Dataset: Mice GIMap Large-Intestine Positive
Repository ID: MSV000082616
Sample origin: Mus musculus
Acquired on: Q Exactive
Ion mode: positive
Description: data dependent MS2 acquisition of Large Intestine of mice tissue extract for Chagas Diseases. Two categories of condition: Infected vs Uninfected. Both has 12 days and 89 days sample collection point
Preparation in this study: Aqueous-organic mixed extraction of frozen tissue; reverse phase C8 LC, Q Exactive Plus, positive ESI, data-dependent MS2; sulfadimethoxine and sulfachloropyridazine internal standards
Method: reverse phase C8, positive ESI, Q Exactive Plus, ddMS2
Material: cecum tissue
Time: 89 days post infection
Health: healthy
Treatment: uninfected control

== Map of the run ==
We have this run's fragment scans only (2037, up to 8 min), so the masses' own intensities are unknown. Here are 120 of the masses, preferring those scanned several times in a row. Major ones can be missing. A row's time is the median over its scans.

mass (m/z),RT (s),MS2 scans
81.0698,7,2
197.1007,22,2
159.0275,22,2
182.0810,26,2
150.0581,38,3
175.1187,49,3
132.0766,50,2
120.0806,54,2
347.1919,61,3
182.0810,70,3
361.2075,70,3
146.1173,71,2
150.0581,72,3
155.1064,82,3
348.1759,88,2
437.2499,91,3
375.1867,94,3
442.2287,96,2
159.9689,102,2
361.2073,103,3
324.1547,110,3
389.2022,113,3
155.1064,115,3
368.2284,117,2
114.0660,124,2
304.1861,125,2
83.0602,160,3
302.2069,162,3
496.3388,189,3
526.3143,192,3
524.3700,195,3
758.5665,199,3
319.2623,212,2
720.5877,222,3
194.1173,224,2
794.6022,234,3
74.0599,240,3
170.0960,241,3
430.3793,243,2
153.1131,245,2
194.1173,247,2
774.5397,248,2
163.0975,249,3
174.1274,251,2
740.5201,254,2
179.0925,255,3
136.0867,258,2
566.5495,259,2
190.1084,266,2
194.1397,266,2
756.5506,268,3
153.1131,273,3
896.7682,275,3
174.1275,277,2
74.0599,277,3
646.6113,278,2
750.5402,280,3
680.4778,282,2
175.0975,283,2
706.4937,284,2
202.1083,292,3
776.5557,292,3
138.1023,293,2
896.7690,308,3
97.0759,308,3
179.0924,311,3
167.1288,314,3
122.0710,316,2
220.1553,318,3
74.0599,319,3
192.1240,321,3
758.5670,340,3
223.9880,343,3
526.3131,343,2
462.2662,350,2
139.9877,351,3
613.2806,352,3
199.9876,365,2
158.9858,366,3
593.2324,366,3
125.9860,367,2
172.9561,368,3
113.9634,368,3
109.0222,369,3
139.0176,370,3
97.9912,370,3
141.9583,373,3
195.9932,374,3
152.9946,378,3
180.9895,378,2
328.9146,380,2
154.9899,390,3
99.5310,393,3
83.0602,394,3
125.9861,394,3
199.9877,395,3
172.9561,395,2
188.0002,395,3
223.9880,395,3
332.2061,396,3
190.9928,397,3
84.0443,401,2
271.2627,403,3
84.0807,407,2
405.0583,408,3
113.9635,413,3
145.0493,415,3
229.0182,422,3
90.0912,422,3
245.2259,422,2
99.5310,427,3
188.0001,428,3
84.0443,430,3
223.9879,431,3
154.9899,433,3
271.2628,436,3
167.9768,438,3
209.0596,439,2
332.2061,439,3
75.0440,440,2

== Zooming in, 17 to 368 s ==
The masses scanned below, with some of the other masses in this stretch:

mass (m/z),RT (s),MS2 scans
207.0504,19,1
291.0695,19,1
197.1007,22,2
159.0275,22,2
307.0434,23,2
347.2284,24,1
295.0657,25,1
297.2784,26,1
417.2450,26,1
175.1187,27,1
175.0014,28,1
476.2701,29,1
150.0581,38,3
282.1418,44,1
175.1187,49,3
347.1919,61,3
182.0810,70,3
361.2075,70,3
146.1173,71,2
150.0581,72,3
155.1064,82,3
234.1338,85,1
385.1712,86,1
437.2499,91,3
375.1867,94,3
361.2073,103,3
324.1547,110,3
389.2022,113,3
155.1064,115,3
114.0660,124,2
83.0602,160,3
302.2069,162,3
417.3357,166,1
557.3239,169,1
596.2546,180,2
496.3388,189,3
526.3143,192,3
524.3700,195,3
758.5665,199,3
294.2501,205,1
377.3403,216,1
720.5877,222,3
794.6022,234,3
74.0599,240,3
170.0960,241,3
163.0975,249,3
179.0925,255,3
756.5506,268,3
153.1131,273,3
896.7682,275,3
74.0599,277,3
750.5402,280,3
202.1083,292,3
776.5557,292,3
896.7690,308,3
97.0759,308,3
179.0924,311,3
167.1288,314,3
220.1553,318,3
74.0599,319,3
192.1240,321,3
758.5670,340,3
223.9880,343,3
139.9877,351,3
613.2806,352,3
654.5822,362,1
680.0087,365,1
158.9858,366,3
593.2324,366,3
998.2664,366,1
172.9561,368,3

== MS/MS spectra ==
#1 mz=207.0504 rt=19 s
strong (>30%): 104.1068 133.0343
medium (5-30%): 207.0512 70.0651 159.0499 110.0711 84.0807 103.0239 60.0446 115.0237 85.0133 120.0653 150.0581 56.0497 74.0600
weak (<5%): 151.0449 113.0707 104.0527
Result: By mass alone: 110.0711 C5H8N3+, 60.0446 C2H6NO+, 56.0497 C3H6N+. Possible markers: 110.0711 (histidine immonium). Formula: undetermined. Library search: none.

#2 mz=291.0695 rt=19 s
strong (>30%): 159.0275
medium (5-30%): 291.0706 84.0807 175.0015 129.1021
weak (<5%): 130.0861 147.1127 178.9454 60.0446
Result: [M+Na]+ of C10H12N4O5, probably Inosine, O=c1nc[nH]c2c1ncn2C1OC(CO)C(O)C1O.
Peak formulas, by exact mass:
84.0807 = C5H10N+
159.0275 = C5H4N4NaO+ (loss of C5H8O4)
291.0706 = C10H12N4NaO5+ precursor
Ranked candidates for C10H12N4O5 [M+Na]+:
Inosine, O=c1nc[nH]c2c1ncn2C1OC(CO)C(O)C1O: 71%
not listed: 29%

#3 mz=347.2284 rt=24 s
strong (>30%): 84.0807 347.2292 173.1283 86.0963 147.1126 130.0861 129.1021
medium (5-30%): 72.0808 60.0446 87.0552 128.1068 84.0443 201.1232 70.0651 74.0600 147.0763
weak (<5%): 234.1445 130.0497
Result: Ion C15H31N4O5+, likely [M+H]+ of C15H30N4O5; structure open.
Peak formulas, by exact mass:
60.0446 = C2H6NO+
70.0651 = C4H8N+
72.0808 = C4H10N+
74.0600 = C3H8NO+
84.0443 = C4H6NO+
84.0807 = C5H10N+
86.0963 = C5H12N+
87.0552 = C3H7N2O+
128.1068 = C7H14NO+
129.1021 = C6H13N2O+
130.0497 = C5H8NO3+
130.0861 = C6H12NO2+
147.0763 = C5H11N2O3+
147.1126 = C6H15N2O2+
173.1283 = C8H17N2O2+ (loss of C7H14N2O3)
201.1232 = C9H17N2O3+ (loss of C6H14N2O2)
234.1445 = C9H20N3O4+ (loss of C6H11NO)
347.2292 = C15H31N4O5+ precursor
Ranked candidates for C15H30N4O5 [M+H]+:
isoleucylseryllysine, CCC(C)C(N)C(=O)NC(CO)C(=O)NC(CCCCN)C(=O)O: 13%
Leu-Ser-Lys, CC(C)CC(N)C(=O)NC(CO)C(=O)NC(CCCCN)C(=O)O: 9%
serylisoleucyllysine, CCC(C)C(NC(=O)C(N)CO)C(=O)NC(CCCCN)C(=O)O: 6%
serylleucyllysine, CC(C)CC(NC(=O)C(N)CO)C(=O)NC(CCCCN)C(=O)O: 5%
not listed: 67%

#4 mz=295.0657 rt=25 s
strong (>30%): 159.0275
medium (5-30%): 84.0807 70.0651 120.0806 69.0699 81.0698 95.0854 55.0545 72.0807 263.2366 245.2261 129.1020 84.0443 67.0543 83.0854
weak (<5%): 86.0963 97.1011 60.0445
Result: By mass alone: 84.0807 C5H10N+, 84.0443 C4H6NO+, 83.0854 C6H11+, 81.0698 C6H9+, 72.0807 C4H10N+, 70.0651 C4H8N+, 69.0699 C5H9+, 67.0543 C5H7+, 55.0545 C4H7+. Possible markers: 84.0807 (lysine or pipecolate immonium). Formula: undetermined. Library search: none.

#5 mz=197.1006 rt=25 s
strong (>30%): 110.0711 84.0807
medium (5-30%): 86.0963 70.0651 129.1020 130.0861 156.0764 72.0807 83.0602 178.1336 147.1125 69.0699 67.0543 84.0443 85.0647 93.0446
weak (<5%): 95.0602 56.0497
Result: [M+Na]+ of C6H14N4O2, probably Arginine, NC(N)=NCCCC(N)C(=O)O. This scan alone may not settle the call.
Peak formulas, by exact mass:
70.0651 = C4H8N+ (loss of C2H6N3NaO2)
72.0807 = C4H10N+ (loss of C2H4N3NaO2)
83.0602 = C4H7N2+ (loss of C2H7N2NaO2)
84.0443 = C4H6NO+ (loss of C2H8N3NaO)
84.0807 = C5H10N+ (loss of CH4N3NaO2)
86.0963 = C5H12N+ (loss of CH2N3NaO2)
93.0446 = C5H5N2+
95.0602 = C5H7N2+
110.0711 = C5H8N3+
129.1020 = C6H13N2O+ (loss of HN2NaO)
156.0764 = C6H10N3O2+
Ranked candidates for C6H14N4O2 [M+Na]+:
Arginine, NC(N)=NCCCC(N)C(=O)O: 71%
not listed: 29%

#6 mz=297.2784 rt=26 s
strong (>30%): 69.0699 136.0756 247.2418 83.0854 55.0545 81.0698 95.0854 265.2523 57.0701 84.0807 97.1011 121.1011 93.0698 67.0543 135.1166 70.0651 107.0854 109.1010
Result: Mass differences fit CH4O to 265.2523. By mass alone: 109.1010 C8H13+, 97.1011 C7H13+, 95.0854 C7H11+, 93.0698 C7H9+, 84.0807 C5H10N+, 83.0854 C6H11+, 81.0698 C6H9+, 70.0651 C4H8N+, 69.0699 C5H9+, 67.0543 C5H7+, 57.0701 C4H9+, 55.0545 C4H7+. Possible markers: 84.0807 (lysine or pipecolate immonium), 70.0651 (proline immonium). Formula: undetermined. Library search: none.

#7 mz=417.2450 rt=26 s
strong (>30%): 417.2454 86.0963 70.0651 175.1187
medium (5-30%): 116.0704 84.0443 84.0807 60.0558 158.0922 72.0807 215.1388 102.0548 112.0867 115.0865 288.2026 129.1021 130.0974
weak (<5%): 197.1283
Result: Ion C17H33N6O6+, likely [M+H]+ of C17H32N6O6; structure open. Likely class: Polypeptides.
Peak formulas, by exact mass:
70.0651 = C4H8N+
72.0807 = C4H10N+
84.0443 = C4H6NO+
84.0807 = C5H10N+
86.0963 = C5H12N+
102.0548 = C4H8NO2+
112.0867 = C5H10N3+
115.0865 = C5H11N2O+
116.0704 = C5H10NO2+
129.1021 = C6H13N2O+
130.0974 = C5H12N3O+
158.0922 = C6H12N3O2+
175.1187 = C6H15N4O2+
197.1283 = C10H17N2O2+
215.1388 = C10H19N2O3+
288.2026 = C12H26N5O3+ (loss of C5H7NO3)
417.2454 = C17H33N6O6+ precursor

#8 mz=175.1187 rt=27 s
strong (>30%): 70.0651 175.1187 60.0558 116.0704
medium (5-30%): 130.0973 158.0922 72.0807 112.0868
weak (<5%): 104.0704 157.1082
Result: Elutes with scan 5, and together they fit one molecule, C6H14N4O2, as [M+Na]+ there and [M+H]+ here. [M+H]+ of Arginine (C6H14N4O2); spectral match. N=C(N)NCCCC(N)C(=O)O.
Peak formulas, by exact mass:
70.0651 = C4H8N+ (loss of C2H7N3O2)
72.0807 = C4H10N+ (loss of C2H5N3O2)
112.0868 = C5H10N3+ (loss of CH5NO2)
116.0704 = C5H10NO2+ from *CCCC(N)C(=O)O
130.0973 = C5H12N3O+ (loss of CH3NO)
158.0922 = C6H12N3O2+ (loss of NH3)
175.1187 = C6H15N4O2+ precursor

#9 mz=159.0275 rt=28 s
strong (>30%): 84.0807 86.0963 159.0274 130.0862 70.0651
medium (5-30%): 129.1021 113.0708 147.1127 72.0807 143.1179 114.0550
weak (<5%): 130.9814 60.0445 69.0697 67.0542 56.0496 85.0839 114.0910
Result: Formula: undetermined. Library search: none.

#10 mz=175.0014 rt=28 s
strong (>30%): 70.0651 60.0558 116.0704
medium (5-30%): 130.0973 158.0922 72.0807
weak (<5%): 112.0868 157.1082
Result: Formula: undetermined. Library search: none.

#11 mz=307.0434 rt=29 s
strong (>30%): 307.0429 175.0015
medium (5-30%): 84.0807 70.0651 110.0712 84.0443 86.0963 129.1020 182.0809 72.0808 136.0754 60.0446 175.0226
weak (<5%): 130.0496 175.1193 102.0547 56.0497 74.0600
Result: Elutes with scan 2, and the two masses fit one molecule, C10H12N4O5, as [M+Na]+ there and [M+K]+ here. [M+K]+ of C10H12N4O5, probably Inosine, O=c1nc[nH]c2c1ncn2C1OC(CO)C(O)C1O. This ion alone may not settle the call.
Peak formulas, by exact mass:
56.0497 = C3H6N+
60.0446 = C2H6NO+
70.0651 = C4H8N+
72.0808 = C4H10N+
74.0600 = C3H8NO+
84.0443 = C4H6NO+
84.0807 = C5H10N+
102.0547 = C4H8NO2+
110.0712 = C5H8N3+ (loss of C5H4KNO5)
130.0496 = C5H8NO3+ (loss of C5H4KN3O2)
136.0754 = C8H10NO+ (loss of C2H2KN3O4)
175.0015 = C5H4KN4O+ (loss of C5H8O4)
182.0809 = C9H12NO3+ (loss of CKN3O2)
307.0429 = C10H12KN4O5+ precursor

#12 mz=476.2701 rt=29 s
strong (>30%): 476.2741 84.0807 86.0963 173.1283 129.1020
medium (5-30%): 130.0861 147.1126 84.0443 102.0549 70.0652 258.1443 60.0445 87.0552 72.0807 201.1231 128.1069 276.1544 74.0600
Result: By mass alone: 173.1283 C8H17N2O2+, 147.1126 C6H15N2O2+, 130.0861 C6H12NO2+, 129.1020 C6H13N2O+, 128.1069 C7H14NO+, 102.0549 C4H8NO2+, 87.0552 C3H7N2O+, 86.0963 C5H12N+, 84.0807 C5H10N+, 84.0443 C4H6NO+, 74.0600 C3H8NO+, 72.0807 C4H10N+, 70.0652 C4H8N+, 60.0445 C2H6NO+. Possible markers: 86.0963 (leucine or isoleucine immonium), 84.0807 (lysine or pipecolate immonium), 84.0443 (glutamate or glutamine fragment). Ranked ion formulas (unconfirmed): C20H38N5O8+, score 0.24. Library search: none.

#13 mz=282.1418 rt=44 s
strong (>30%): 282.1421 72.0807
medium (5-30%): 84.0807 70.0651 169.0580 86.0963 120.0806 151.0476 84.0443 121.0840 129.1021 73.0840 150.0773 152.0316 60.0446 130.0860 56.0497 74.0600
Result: Ion formula probably C11H21N3NaO4+.
Peak formulas, by exact mass:
56.0497 = C3H6N+
60.0446 = C2H6NO+
70.0651 = C4H8N+
72.0807 = C4H10N+
74.0600 = C3H8NO+
84.0443 = C4H6NO+ (loss of C7H15N2NaO3)
84.0807 = C5H10N+ (loss of C6H11N2NaO4)
86.0963 = C5H12N+ (loss of C6H9N2NaO4)
120.0806 = C8H10N+
129.1021 = C6H13N2O+ (loss of C5H8NNaO3)
130.0860 = C6H12NO2+ (loss of C5H9N2NaO2)
151.0476 = C5H8N2NaO2+ (loss of C6H13NO2)
152.0316 = C5H7NNaO3+ (loss of C6H14N2O)
169.0580 = C5H10N2NaO3+ (loss of C6H11NO)
282.1421 = C11H21N3NaO4+ precursor

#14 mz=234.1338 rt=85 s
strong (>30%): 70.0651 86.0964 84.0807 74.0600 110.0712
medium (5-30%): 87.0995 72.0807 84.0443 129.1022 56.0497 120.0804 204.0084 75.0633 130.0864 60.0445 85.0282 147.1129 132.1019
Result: Ion formula probably C10H20NO5+.
Peak formulas, by exact mass:
56.0497 = C3H6N+ (loss of C7H14O5)
60.0445 = C2H6NO+ (loss of C8H14O4)
70.0651 = C4H8N+ (loss of C6H12O5)
72.0807 = C4H10N+ (loss of C6H10O5)
74.0600 = C3H8NO+ (loss of C7H12O4)
84.0443 = C4H6NO+ (loss of C6H14O4)
84.0807 = C5H10N+ (loss of C5H10O5)
85.0282 = C4H5O2+ (loss of C6H15NO3)
86.0964 = C5H12N+ (loss of C5H8O5)
120.0804 = C8H10N+
130.0864 = C6H12NO2+ (loss of C4H8O3)
132.1019 = C6H14NO2+ (loss of C4H6O3)

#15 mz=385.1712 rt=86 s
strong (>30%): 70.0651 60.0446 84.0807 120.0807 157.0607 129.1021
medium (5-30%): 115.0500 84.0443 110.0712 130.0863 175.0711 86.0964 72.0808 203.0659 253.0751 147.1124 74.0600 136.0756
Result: Ion formula probably C16H25N4O7+. This ion alone may not settle the call.
Peak formulas, by exact mass:
60.0446 = C2H6NO+
70.0651 = C4H8N+
72.0808 = C4H10N+
74.0600 = C3H8NO+
84.0443 = C4H6NO+
84.0807 = C5H10N+
86.0964 = C5H12N+
110.0712 = C5H8N3+
115.0500 = C4H7N2O2+
120.0807 = C8H10N+
129.1021 = C6H13N2O+
130.0863 = C6H12NO2+
136.0756 = C8H10NO+
147.1124 = C6H15N2O2+
157.0607 = C6H9N2O3+
175.0711 = C6H11N2O4+
203.0659 = C7H11N2O5+ (loss of C9H14N2O2)

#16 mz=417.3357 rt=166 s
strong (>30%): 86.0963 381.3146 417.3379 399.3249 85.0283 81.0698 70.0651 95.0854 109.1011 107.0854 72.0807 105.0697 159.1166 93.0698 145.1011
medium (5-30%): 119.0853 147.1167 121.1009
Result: Mass differences fit H2O to 399.3249, 2 H2O to 381.3146. By mass alone: 159.1166 C12H15+, 147.1167 C11H15+, 145.1011 C11H13+, 121.1009 C9H13+, 119.0853 C9H11+, 109.1011 C8H13+, 107.0854 C8H11+, 105.0697 C8H9+, 95.0854 C7H11+, 93.0698 C7H9+, 86.0963 C5H12N+, 85.0283 C4H5O2+, 81.0698 C6H9+, 72.0807 C4H10N+, 70.0651 C4H8N+. Possible markers: 86.0963 (leucine or isoleucine immonium), 70.0651 (proline immonium). Formula: undetermined. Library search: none.

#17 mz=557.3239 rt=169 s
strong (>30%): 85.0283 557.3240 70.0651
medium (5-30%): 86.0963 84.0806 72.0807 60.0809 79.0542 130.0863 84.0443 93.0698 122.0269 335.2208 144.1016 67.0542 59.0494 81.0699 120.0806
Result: By mass alone: 144.1016 C7H14NO2+, 130.0863 C6H12NO2+, 120.0806 C8H10N+, 93.0698 C7H9+, 86.0963 C5H12N+, 85.0283 C4H5O2+, 84.0806 C5H10N+, 84.0443 C4H6NO+, 81.0699 C6H9+, 79.0542 C6H7+, 72.0807 C4H10N+, 70.0651 C4H8N+, 67.0542 C5H7+, 60.0809 C3H10N+, 59.0494 C3H7O+. Possible markers: 86.0963 (leucine or isoleucine immonium), 85.0283 (the acylcarnitine marker), 84.0806 (lysine or pipecolate immonium). Ranked ion formulas (unconfirmed): C28H49N2O7S+, score 0.19. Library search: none.

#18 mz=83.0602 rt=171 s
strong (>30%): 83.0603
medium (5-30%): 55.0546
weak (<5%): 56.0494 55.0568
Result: Ion C4H7N2+, likely [M+H]+ of C4H6N2; structure open.

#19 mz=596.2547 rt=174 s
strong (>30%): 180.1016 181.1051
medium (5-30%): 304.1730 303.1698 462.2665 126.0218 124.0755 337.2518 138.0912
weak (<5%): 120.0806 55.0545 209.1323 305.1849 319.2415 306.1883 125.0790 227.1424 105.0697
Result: [M+H]+ of C26H45NO10S2; a weak lead is 3-Sulfocholyltaurine, CC(CCC(=O)NCCS(=O)(=O)O)C1CCC2C3C(O)CC4CC(OS(=O)(=O)O)CCC4(C)C3CC(O)C12C or something close to it. Likely class: Steroids and steroid derivatives. This scan alone may not settle the call.
Peak formulas, by exact mass:
120.0806 = C8H10N+
124.0755 = C7H10NO+
126.0218 = C2H8NO3S+
138.0912 = C8H12NO+
180.1016 = C10H14NO2+
304.1730 = C18H26NOS+
337.2518 = C24H33O+
Ranked candidates for C26H45NO10S2 [M+H]+:
3-Sulfocholyltaurine, CC(CCC(=O)NCCS(=O)(=O)O)C1CCC2C3C(O)CC4CC(OS(=O)(=O)O)CCC4(C)C3CC(O)C12C: 25%
CC(CCC(=O)NCCS(=O)(=O)O)C1CCC2C3C(OS(=O)(=O)O)CC4CC(O)CCC4(C)C3CC(O)C12C: 10%
CC(CCC(=O)NCCS(=O)(=O)O)C1CCC2C3C(OS(=O)(=O)O)C(O)C4CC(O)CCC4(C)C3CCC12C: 3%
not listed: 62%

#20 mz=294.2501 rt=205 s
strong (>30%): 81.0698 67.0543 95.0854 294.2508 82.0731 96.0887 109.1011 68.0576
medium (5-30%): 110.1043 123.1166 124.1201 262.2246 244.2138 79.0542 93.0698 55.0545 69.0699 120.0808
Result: A weak lead: FA 18:3 methyl ester, C19H32O2, [M+H]+. What was isolated is the M+1 isotope of that ion.

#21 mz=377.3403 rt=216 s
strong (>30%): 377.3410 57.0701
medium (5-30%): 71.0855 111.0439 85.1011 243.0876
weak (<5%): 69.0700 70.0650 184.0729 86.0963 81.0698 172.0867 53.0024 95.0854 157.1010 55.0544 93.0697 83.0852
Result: [M+H]+ of C25H44O2; a weak lead is 5-Nonadecylresorcinol, CCCCCCCCCCCCCCCCCCCc1cc(O)cc(O)c1 or something close to it.
Peak formulas, by exact mass:
53.0024 = C3HO+
55.0544 = C4H7+
57.0701 = C4H9+
69.0700 = C5H9+
71.0855 = C5H11+
81.0698 = C6H9+
85.1011 = C6H13+
95.0854 = C7H11+
111.0439 = C6H7O2+
157.1010 = C12H13+
377.3410 = C25H45O2+ precursor

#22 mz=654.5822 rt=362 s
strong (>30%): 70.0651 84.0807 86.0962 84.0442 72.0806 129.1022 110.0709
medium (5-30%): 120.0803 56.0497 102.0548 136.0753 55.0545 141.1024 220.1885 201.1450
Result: Ranked ion formulas (unconfirmed): C43H76NO3+, score 0.54. If C43H76NO3+: peaks explained: 136.0753 C8H10NO+, 120.0803 C8H10N+, 102.0548 C4H8NO2+, 86.0962 C5H12N+, 84.0807 C5H10N+, 84.0442 C4H6NO+, 72.0806 C4H10N+, 70.0651 C4H8N+, 56.0497 C3H6N+, 55.0545 C4H7+. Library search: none.

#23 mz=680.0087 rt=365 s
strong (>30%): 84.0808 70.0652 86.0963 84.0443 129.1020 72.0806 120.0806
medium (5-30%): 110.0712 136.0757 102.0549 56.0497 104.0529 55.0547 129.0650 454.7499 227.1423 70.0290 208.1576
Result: By mass alone: 136.0757 C8H10NO+, 129.1020 C6H13N2O+, 120.0806 C8H10N+, 110.0712 C5H8N3+, 102.0549 C4H8NO2+, 86.0963 C5H12N+, 84.0808 C5H10N+, 84.0443 C4H6NO+, 72.0806 C4H10N+, 70.0652 C4H8N+, 70.0290 C3H4NO+, 56.0497 C3H6N+, 55.0547 C4H7+. Possible markers: 136.0757 (tyrosine immonium), 120.0806 (phenylalanine immonium), 110.0712 (histidine immonium). Formula: undetermined. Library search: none.

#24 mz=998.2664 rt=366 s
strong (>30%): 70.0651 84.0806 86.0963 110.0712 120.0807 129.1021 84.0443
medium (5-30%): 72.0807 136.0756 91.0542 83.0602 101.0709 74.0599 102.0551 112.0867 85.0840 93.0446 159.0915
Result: By mass alone: 159.0915 C10H11N2+, 136.0756 C8H10NO+, 129.1021 C6H13N2O+, 120.0807 C8H10N+, 112.0867 C5H10N3+, 110.0712 C5H8N3+, 102.0551 C4H8NO2+, 101.0709 C4H9N2O+, 93.0446 C5H5N2+, 91.0542 C7H7+, 86.0963 C5H12N+, 84.0806 C5H10N+, 84.0443 C4H6NO+, 83.0602 C4H7N2+, 74.0599 C3H8NO+, 72.0807 C4H10N+, 70.0651 C4H8N+. Possible markers: 136.0756 (tyrosine immonium), 120.0807 (phenylalanine immonium), 110.0712 (histidine immonium). Formula: undetermined. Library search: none.

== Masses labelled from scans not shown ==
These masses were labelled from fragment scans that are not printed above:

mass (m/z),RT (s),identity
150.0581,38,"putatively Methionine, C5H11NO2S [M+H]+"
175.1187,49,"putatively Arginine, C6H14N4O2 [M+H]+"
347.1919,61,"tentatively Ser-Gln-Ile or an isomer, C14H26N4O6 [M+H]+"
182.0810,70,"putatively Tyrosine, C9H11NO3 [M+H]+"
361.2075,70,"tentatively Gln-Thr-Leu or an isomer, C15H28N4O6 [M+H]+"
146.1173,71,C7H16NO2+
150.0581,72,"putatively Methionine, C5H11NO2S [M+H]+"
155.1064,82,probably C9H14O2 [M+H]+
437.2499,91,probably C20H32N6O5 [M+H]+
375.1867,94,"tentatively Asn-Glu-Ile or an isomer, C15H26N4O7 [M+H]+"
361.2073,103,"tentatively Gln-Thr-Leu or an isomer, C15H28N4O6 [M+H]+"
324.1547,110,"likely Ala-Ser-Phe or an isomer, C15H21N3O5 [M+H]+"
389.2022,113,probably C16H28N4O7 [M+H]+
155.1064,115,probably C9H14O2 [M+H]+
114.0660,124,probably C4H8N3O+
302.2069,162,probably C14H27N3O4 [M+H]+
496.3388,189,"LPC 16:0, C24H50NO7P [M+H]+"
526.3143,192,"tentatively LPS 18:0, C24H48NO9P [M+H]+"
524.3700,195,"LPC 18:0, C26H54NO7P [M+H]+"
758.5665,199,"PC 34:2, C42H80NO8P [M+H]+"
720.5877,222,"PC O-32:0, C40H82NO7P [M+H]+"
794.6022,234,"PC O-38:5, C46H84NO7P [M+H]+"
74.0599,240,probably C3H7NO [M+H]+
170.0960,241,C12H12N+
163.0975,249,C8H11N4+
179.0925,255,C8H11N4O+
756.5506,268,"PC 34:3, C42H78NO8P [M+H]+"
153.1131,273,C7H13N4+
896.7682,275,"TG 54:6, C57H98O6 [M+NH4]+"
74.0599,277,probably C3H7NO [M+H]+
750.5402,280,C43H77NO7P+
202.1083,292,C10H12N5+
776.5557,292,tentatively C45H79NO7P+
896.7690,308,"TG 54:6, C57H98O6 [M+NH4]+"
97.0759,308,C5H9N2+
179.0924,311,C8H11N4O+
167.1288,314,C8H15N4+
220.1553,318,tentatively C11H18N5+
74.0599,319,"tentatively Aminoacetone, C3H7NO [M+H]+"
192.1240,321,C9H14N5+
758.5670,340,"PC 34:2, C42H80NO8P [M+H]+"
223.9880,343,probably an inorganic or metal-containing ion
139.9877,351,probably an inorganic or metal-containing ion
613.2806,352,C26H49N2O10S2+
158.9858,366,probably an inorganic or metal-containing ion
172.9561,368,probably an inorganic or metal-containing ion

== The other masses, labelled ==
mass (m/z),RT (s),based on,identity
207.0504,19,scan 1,no label
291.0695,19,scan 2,"likely Inosine, C10H12N4O5 [M+Na]+"
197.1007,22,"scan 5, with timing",probably [M+Na]+ of the molecule that gives 175.1187 (putatively Arginine)
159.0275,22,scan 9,no label
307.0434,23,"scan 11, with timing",probably [M+K]+ of the molecule that gives 291.0695 (likely Inosine)
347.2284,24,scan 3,probably C15H30N4O5 [M+H]+
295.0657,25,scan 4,no label
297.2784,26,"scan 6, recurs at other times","no label (perhaps background, or a peak's tail)"
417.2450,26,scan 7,probably C17H32N6O6 [M+H]+
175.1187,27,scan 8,"putatively Arginine, C6H14N4O2 [M+H]+"
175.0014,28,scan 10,no label
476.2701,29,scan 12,no label
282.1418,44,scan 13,tentatively C11H21N3NaO4+
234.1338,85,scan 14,tentatively C10H20NO5+
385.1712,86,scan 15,tentatively C16H25N4O7+
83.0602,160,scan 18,probably C4H6N2 [M+H]+
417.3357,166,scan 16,no label
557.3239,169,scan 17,no label
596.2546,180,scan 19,"tentatively 3-Sulfocholyltaurine or an isomer, C26H45NO10S2 [M+H]+"
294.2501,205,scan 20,perhaps an isotope peak of C19H33O2+
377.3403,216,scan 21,"tentatively 5-Nonadecylresorcinol or an isomer, C25H44O2 [M+H]+"
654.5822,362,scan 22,no label
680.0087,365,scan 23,no label
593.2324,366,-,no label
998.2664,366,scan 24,no label

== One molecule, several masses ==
- At 19 s, 2 masses probably come from one molecule, likely Inosine (C10H12N4O5): 291.0695 [M+Na]+ and 307.0434 [M+K]+.
- At 27 s, 2 masses probably come from one molecule, putatively Arginine (C6H14N4O2): 175.1187 [M+H]+ and 197.1007 [M+Na]+.